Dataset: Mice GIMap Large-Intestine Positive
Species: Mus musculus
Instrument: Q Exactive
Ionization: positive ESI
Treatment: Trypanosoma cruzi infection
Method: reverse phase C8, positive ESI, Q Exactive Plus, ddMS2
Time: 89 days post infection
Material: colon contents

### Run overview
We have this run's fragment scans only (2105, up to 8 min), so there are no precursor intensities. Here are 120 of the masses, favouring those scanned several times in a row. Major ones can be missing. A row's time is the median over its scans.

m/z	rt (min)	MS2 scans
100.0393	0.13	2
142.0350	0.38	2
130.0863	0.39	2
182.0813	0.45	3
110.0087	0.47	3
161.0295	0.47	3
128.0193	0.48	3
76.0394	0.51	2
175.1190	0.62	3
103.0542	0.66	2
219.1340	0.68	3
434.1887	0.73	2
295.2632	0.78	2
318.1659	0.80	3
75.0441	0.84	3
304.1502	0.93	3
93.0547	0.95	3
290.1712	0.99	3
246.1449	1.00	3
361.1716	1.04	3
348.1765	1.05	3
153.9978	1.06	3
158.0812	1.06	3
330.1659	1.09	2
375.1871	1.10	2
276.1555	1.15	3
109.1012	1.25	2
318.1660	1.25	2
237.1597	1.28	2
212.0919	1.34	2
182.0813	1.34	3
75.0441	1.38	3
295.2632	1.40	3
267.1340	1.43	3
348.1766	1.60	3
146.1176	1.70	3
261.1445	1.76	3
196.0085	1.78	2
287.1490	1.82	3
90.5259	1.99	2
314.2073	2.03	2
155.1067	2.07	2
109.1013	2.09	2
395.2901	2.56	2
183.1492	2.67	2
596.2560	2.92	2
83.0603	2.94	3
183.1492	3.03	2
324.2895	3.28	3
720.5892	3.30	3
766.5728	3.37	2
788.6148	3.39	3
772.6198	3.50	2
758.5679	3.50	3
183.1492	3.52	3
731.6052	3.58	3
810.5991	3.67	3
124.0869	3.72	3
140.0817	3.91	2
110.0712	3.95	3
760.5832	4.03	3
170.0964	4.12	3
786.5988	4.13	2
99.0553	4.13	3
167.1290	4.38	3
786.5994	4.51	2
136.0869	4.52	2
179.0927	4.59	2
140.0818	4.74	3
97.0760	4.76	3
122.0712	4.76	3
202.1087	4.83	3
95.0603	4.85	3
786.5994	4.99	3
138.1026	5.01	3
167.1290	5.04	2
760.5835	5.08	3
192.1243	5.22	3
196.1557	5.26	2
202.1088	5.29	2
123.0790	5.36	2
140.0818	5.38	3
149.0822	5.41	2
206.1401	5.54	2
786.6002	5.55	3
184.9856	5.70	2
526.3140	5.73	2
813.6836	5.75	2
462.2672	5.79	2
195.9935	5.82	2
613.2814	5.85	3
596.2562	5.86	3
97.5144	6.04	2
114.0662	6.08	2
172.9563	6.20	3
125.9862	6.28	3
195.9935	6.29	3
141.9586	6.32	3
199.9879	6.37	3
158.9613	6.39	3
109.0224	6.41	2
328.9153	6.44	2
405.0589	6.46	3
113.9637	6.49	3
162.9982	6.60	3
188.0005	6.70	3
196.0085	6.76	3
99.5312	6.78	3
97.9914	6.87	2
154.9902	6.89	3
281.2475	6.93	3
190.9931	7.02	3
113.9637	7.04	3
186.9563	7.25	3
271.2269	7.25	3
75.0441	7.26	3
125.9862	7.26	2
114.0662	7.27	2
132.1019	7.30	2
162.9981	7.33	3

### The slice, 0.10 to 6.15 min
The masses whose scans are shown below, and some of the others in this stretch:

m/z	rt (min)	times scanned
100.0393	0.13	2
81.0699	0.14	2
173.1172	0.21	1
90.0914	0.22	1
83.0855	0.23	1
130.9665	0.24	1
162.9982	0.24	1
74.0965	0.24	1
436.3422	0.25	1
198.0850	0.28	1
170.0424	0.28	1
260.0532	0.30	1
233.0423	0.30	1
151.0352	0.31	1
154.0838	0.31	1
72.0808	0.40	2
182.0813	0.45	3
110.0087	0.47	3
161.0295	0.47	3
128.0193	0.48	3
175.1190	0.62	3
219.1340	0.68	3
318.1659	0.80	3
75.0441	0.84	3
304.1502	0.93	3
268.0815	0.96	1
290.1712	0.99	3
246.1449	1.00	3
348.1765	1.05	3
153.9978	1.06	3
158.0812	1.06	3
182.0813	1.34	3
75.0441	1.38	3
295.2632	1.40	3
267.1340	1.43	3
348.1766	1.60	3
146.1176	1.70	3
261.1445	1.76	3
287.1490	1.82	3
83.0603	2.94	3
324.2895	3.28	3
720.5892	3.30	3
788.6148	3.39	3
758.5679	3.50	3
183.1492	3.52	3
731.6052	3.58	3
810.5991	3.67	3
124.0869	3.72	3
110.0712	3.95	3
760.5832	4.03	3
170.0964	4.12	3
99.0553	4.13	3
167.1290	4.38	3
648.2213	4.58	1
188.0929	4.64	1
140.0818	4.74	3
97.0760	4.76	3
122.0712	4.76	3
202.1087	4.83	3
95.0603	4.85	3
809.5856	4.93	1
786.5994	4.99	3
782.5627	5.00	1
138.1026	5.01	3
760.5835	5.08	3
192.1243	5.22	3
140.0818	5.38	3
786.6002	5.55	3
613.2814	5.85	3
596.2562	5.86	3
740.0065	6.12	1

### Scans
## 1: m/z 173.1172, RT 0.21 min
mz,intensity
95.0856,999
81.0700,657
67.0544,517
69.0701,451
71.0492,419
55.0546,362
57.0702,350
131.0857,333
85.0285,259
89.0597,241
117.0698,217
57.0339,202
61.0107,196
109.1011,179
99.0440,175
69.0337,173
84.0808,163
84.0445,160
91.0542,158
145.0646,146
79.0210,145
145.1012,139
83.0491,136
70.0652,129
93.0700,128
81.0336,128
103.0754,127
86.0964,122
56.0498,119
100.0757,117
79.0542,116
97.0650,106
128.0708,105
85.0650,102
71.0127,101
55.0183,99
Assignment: Neutral losses: CH2O2 + H2O to 109.1011. By mass alone: 128.0708 C6H10NO2+, 109.1011 C8H13+, 103.0754 C5H11O2+, 100.0757 C5H10NO+, 99.0440 C5H7O2+, 97.0650 C6H9O+, 95.0856 C7H11+, 89.0597 C4H9O2+, 85.0650 C5H9O+, 85.0285 C4H5O2+, 83.0491 C5H7O+, 81.0700 C6H9+, 71.0492 C4H7O+, 71.0127 C3H3O2+, 69.0701 C5H9+, 69.0337 C4H5O+, 67.0544 C5H7+, 57.0702 C4H9+, 57.0339 C3H5O+, 55.0546 C4H7+, 55.0183 C3H3O+. Possible markers: 89.0597 (polyethylene glycol unit).

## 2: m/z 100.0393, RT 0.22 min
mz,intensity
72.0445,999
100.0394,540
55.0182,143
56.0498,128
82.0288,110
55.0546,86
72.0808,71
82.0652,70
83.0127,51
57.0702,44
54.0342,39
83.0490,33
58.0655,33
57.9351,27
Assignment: [M+H]+ of C4H5NO2; best candidate, uncertain: Succinimide, O=C1CCC(=O)N1. (p = 0.56).
Ranked candidates for C4H5NO2 [M+H]+: Succinimide, O=C1CCC(=O)N1: 0.56; 5-iminooxolan-2-one, N=C1CCC(=O)O1: 0.12; not listed: 0.32
Peaks: 55.0182: C3H3O+ (CH3NO lost); 56.0498: C3H6N+ (CO2 lost); 72.0445: C3H6NO+ (CO lost); 82.0288: C4H4NO+ (H2O lost); 83.0127: C4H3O2+ (NH3 lost); 100.0394: C4H6NO2+ precursor

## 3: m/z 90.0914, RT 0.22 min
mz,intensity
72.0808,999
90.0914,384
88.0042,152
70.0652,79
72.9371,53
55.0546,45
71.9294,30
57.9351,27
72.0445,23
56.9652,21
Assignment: Likely Dimethylethanolamine, CN(C)CCO (C4H11NO, [M+H]+). (p = 0.74). Likely class: Organonitrogen compounds.
Ranked candidates for C4H11NO [M+H]+: Dimethylethanolamine, CN(C)CCO: 0.74; 1-(dimethylamino)ethanol, CC(O)N(C)C: 0.04; 1-(methylamino)propan-2-ol, CNCC(C)O: 0.03; not listed: 0.19
Peaks: 55.0546: C4H7+ (H2O + NH3 lost); 72.0808: C4H10N+ (H2O lost); 90.0914: C4H12NO+ precursor

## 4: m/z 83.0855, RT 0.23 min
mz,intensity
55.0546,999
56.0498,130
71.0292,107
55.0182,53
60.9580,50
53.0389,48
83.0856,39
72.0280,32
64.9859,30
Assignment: Ion formula C6H11+; adduct and structure open. This scan alone may not settle the call. (p = 0.98).
Ranked candidates for C6H12O [M+H-H2O]+: 3-Hexen-1-ol, CCC=CCCO: 0.33; 1-hexen-3-ol, C=CC(O)CCC: 0.07; Cyclohexanol, OC1CCCCC1: 0.06; not listed: 0.54
Peaks: 53.0389: C4H5+ (C2H6 lost); 55.0546: C4H7+ (C2H4 lost); 83.0856: C6H11+ precursor

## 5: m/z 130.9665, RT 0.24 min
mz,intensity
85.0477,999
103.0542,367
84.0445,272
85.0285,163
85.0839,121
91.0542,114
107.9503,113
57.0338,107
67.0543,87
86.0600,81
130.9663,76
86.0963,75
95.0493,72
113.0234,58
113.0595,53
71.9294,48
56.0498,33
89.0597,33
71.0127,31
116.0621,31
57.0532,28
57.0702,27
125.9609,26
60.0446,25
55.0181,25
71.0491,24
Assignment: Likely inorganic or metal-containing ion. This scan alone may not settle the call. (p = 0.78)

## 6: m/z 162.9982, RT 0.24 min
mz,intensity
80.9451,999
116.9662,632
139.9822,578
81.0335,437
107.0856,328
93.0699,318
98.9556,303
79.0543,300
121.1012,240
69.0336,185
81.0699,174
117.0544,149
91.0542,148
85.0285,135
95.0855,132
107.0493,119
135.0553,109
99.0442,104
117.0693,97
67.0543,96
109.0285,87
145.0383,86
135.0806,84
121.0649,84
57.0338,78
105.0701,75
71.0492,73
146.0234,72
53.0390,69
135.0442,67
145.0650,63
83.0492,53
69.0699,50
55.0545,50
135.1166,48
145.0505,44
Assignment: Likely inorganic or metal-containing ion. This scan alone may not settle the call. (p = 0.78)

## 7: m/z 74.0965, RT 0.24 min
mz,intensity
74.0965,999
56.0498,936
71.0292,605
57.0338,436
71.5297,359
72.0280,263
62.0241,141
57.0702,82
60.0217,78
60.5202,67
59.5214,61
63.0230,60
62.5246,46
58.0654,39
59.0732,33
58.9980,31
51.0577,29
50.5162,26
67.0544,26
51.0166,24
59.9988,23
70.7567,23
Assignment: Ion formula probably C4H12N+. Some main peaks are unassigned, so the spectrum may be mixed.

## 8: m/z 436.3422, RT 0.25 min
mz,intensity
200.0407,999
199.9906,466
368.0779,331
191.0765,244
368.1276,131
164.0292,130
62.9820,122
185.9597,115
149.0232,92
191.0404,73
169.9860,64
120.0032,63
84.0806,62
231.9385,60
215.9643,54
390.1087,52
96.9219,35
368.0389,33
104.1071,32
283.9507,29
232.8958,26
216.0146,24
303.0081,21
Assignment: Ion formula C26H46NO4+; adduct and structure open. This scan alone may not settle the call. Some main peaks are unassigned, so the spectrum may be mixed.

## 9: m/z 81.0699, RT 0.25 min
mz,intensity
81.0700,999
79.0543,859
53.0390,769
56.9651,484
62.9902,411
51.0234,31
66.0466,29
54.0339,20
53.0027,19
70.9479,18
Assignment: Ion formula C6H9+; adduct and structure open.

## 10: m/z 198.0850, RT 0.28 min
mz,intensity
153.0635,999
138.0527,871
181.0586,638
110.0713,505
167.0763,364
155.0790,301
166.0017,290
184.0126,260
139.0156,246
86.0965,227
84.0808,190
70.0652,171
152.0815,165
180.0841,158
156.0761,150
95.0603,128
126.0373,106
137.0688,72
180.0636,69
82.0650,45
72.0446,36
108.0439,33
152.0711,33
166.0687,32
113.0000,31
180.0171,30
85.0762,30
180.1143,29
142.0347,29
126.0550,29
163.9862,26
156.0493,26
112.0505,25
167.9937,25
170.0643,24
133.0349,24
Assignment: Likely Citrulline, NC(=O)NCCCC(N)C(=O)O (C6H13N3O3, [M+Na]+). (p = 0.83). Likely class: Carboxylic acids and derivatives.
Ranked candidates for C6H13N3O3 [M+Na]+: Citrulline, NC(=O)NCCCC(N)C(=O)O: 0.83; not listed: 0.17
Peaks: 70.0652: C4H8N+; 82.0650: C5H8N+; 84.0808: C5H10N+; 86.0965: C5H12N+; 95.0603: C5H7N2+; 110.0713: C5H8N3+; 137.0688: C5H10N2NaO+ (CH3NO2 lost); 138.0527: C5H9NNaO2+ (CH4N2O lost); 153.0635: C5H10N2NaO2+ (CH3NO lost); 155.0790: C5H12N2NaO2+ (HNCO lost); 156.0761: C6H10N3O2+; 181.0586: C6H10N2NaO3+ (NH3 lost)

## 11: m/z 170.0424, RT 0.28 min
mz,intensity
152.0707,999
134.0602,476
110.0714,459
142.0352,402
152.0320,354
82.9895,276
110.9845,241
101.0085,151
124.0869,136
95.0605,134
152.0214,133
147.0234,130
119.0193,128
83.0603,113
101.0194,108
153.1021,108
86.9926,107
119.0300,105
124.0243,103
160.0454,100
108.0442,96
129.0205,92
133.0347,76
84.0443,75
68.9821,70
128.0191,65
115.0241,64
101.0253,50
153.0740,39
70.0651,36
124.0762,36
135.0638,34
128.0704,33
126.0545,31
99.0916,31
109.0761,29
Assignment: Ion formula C5H9NNaO4+; adduct and structure open. This scan alone may not settle the call.

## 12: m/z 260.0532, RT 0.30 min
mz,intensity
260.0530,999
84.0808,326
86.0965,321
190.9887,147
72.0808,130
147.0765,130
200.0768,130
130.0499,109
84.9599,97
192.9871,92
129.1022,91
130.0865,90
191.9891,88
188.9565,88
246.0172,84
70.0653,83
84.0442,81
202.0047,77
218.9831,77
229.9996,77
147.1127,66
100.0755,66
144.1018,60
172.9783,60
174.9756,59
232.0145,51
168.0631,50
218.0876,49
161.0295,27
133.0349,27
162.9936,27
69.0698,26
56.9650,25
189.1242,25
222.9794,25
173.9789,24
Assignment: Ion formula probably C6H15NO8P+. This spectrum alone may not be enough to confirm it.

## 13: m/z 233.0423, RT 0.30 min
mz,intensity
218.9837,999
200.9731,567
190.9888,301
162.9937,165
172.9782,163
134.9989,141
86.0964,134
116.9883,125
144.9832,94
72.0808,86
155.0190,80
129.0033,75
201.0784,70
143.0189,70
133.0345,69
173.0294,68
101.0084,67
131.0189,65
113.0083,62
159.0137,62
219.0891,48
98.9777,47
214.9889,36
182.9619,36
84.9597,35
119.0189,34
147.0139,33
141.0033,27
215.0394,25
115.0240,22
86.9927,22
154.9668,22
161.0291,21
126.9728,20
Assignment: By mass alone: 72.0808 C4H10N+.

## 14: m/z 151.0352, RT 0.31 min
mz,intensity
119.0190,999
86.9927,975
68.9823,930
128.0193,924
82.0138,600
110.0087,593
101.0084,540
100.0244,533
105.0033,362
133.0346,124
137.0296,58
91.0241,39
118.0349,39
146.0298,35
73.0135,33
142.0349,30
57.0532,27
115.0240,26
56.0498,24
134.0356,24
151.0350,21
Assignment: Reads as magnesium adduct ion (MgC5H7N2O2+). (p = 0.51)

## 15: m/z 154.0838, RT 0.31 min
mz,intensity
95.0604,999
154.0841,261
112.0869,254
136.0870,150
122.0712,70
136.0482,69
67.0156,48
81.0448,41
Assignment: Ion formula probably C6H13NNaO2+. This ion alone may not settle the call. Some main peaks are unassigned, so the spectrum may be mixed.

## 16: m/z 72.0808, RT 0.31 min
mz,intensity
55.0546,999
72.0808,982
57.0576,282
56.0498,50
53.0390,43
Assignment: Ion formula C4H10N+; adduct and structure open. Possibly formed in the source. (p = 1.00).
Peaks: 55.0546: C4H7+ (NH3 lost); 56.0498: C3H6N+ (CH4 lost); 72.0808: C4H10N+ precursor

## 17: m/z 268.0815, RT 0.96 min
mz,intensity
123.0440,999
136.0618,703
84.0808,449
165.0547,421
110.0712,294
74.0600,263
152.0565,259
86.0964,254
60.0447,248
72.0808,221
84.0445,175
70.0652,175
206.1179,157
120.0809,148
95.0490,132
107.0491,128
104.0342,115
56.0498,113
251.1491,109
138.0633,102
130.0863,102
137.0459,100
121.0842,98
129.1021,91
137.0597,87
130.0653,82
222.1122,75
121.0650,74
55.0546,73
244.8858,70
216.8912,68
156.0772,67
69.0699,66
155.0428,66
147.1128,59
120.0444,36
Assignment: Ion formula probably C12H14NO6+. (p = 0.54).
Peaks: 55.0546: C4H7+; 56.0498: C3H6N+; 60.0447: C2H6NO+; 69.0699: C5H9+; 70.0652: C4H8N+; 72.0808: C4H10N+; 74.0600: C3H8NO+; 84.0445: C4H6NO+; 84.0808: C5H10N+; 95.0490: C6H7O+; 104.0342: C3H6NO3+; 107.0491: C7H7O+; 120.0809: C8H10N+; 121.0650: C8H9O+; 123.0440: C7H7O2+; 130.0653: C9H8N+; 137.0597: C8H9O2+; 165.0547: C9H9O3+

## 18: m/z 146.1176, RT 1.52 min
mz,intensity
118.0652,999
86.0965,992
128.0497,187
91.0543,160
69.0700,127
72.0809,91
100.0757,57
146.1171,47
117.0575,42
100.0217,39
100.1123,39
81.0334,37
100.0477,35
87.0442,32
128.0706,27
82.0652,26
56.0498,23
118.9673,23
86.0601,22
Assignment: Ion formula C7H16NO2+; adduct and structure open.

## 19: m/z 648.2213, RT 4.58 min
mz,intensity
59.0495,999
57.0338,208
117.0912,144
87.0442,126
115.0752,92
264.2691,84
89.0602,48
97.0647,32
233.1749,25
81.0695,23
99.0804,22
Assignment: By mass alone: 117.0912 C6H13O2+, 115.0752 C6H11O2+, 87.0442 C4H7O2+, 59.0495 C3H7O+, 57.0338 C3H5O+. Tentative formulas, best first: C36H35NNaO9+ 0.15.

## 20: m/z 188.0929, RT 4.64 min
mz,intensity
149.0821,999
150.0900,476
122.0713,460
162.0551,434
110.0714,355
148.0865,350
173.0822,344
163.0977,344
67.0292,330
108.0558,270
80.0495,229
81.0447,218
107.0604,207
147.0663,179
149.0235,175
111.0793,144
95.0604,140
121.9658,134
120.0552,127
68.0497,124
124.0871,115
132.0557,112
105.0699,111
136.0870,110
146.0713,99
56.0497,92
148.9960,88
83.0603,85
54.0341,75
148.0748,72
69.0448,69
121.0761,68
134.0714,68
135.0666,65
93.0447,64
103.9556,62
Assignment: Ion formula probably C9H10N5+. (p = 0.63).
Peaks: 54.0341: C3H4N+; 56.0497: C3H6N+; 67.0292: C3H3N2+; 68.0497: C4H6N+; 69.0448: C3H5N2+; 80.0495: C5H6N+; 81.0447: C4H5N2+; 83.0603: C4H7N2+; 93.0447: C5H5N2+ (C4H5N3 lost); 95.0604: C5H7N2+ (C4H3N3 lost); 107.0604: C6H7N2+ (C3H3N3 lost); 108.0558: C5H6N3+ (C4H4N2 lost); 110.0714: C5H8N3+ (C4H2N2 lost); 120.0552: C6H6N3+ (C3H4N2 lost); 121.0761: C7H9N2+ (C2HN3 lost); 122.0713: C6H8N3+ (C3H2N2 lost); 132.0557: C7H6N3+ (C2H4N2 lost); 134.0714: C7H8N3+ (C2H2N2 lost); 135.0666: C6H7N4+ (C3H3N lost); 146.0713: C8H8N3+ (CH2N2 lost); 147.0663: C7H7N4+ (C2H3N lost); 148.0865: C8H10N3+ (CN2 lost); 149.0821: C7H9N4+ (C2HN lost)

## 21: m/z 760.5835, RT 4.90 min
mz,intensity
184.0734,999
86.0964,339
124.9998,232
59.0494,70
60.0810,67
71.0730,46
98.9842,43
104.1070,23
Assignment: phosphatidylcholine; PC 34:1; C42H82NO8P; [M+H]+.
Peaks: 59.0494: C3H7O+; 60.0810: C3H10N+; 86.0964: C5H12N+; 98.9842: H4O4P+; 124.9998: C2H6O4P+; 184.0734: C5H15NO4P+

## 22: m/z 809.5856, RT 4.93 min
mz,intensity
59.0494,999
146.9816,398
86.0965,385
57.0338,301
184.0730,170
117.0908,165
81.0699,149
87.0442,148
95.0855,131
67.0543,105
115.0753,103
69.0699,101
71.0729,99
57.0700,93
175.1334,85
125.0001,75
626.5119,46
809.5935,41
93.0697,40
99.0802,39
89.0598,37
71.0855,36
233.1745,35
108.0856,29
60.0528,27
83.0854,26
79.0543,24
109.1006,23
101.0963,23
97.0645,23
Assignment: By mass alone: 117.0908 C6H13O2+, 115.0753 C6H11O2+, 95.0855 C7H11+, 87.0442 C4H7O2+, 86.0965 C5H12N+, 81.0699 C6H9+, 69.0699 C5H9+, 67.0543 C5H7+, 59.0494 C3H7O+, 57.0700 C4H9+, 57.0338 C3H5O+.

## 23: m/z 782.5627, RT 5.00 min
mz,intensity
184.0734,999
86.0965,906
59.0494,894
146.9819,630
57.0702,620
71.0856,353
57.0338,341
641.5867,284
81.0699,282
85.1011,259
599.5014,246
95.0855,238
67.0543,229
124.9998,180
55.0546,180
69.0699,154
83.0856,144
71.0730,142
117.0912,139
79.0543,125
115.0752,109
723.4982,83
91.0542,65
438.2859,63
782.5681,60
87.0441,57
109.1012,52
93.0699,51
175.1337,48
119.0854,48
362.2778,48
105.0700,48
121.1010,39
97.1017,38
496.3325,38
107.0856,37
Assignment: Appears at about the same time as scan 21, and the two masses fit one molecule, C42H82NO8P, as [M+H]+ there and [M+Na]+ here. Going by this scan only: By mass alone: 117.0912 C6H13O2+, 115.0752 C6H11O2+, 109.1012 C8H13+, 95.0855 C7H11+, 93.0699 C7H9+, 91.0542 C7H7+, 87.0441 C4H7O2+, 86.0965 C5H12N+, 85.1011 C6H13+, 83.0856 C6H11+, 81.0699 C6H9+, 79.0543 C6H7+, 71.0856 C5H11+, 69.0699 C5H9+, 67.0543 C5H7+, 59.0494 C3H7O+, 57.0702 C4H9+, 57.0338 C3H5O+, 55.0546 C4H7+.

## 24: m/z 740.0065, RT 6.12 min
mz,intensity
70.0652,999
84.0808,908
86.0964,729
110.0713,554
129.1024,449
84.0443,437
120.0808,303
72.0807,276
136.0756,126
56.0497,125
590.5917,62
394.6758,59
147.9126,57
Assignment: By mass alone: 136.0756 C8H10NO+, 129.1024 C6H13N2O+, 120.0808 C8H10N+, 110.0713 C5H8N3+, 86.0964 C5H12N+, 84.0808 C5H10N+, 84.0443 C4H6NO+, 72.0807 C4H10N+, 70.0652 C4H8N+, 56.0497 C3H6N+. Possible markers: 120.0808 (phenylalanine immonium), 110.0713 (histidine immonium), 86.0964 (leucine or isoleucine immonium).

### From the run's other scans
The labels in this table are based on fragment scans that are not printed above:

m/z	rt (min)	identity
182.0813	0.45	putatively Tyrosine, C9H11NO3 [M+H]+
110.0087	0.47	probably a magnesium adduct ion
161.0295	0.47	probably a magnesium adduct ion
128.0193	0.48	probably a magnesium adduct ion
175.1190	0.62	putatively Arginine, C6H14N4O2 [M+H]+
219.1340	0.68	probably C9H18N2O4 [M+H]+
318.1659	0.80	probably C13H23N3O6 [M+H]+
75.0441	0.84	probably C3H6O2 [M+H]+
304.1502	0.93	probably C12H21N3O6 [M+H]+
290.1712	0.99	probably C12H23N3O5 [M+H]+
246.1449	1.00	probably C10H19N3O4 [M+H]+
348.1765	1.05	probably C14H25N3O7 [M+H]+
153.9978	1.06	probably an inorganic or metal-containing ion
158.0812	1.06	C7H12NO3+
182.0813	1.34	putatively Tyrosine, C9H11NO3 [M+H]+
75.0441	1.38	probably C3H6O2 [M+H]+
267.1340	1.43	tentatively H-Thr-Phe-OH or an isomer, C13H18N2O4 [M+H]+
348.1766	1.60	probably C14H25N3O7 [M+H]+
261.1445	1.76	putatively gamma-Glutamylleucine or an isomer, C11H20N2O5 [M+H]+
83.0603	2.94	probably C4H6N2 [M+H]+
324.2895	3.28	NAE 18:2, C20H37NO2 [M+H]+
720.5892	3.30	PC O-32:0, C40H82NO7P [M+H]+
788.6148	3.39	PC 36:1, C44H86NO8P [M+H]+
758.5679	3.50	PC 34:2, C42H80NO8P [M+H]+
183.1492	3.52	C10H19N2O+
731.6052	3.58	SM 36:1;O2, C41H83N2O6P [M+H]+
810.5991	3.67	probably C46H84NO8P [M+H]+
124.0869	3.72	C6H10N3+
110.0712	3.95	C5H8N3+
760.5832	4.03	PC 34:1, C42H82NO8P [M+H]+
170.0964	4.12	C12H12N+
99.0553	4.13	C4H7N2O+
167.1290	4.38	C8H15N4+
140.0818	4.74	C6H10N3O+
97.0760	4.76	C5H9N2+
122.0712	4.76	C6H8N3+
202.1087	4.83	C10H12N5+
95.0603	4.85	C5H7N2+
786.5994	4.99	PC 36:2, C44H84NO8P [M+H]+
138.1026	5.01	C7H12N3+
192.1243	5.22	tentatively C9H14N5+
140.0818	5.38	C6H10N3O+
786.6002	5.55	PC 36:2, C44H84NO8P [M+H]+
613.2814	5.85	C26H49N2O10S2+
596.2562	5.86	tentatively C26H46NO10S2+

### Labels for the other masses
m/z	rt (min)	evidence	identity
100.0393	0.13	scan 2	tentatively Succinimide, C4H5NO2 [M+H]+
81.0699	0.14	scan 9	probably C6H9+
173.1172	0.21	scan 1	not assigned
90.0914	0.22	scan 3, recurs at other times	likely Dimethylethanolamine, C4H11NO [M+H]+ (perhaps background, or a peak's tail)
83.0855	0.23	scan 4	probably C6H11+
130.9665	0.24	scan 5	probably an inorganic or metal-containing ion
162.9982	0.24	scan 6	probably an inorganic or metal-containing ion
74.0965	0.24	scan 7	tentatively C4H12N+ (the spectrum may be mixed)
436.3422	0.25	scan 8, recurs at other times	probably C26H46NO4+ (the spectrum may be mixed) (perhaps background, or a peak's tail)
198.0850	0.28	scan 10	likely Citrulline, C6H13N3O3 [M+Na]+
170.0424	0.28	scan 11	probably C5H9NNaO4+
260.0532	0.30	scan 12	tentatively C6H15NO8P+
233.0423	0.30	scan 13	not assigned
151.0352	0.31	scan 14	probably a magnesium adduct ion
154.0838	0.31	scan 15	tentatively C6H13NNaO2+ (the spectrum may be mixed)
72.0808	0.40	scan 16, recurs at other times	C4H10N+ (perhaps background, or a peak's tail)
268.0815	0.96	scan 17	tentatively C12H14NO6+
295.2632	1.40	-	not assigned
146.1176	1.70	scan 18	probably C7H16NO2+
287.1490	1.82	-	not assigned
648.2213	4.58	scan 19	not assigned
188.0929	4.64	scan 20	tentatively C9H10N5+
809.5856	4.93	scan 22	not assigned
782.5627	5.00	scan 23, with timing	probably [M+Na]+ of the molecule that gives 760.5835 (PC 34:1)
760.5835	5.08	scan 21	PC 34:1, C42H82NO8P [M+H]+
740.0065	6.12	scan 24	not assigned

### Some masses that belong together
- At 5.08 min, 2 masses probably come from one molecule, PC 34:1 (C42H82NO8P): 760.5835 [M+H]+ and 782.5627 [M+Na]+.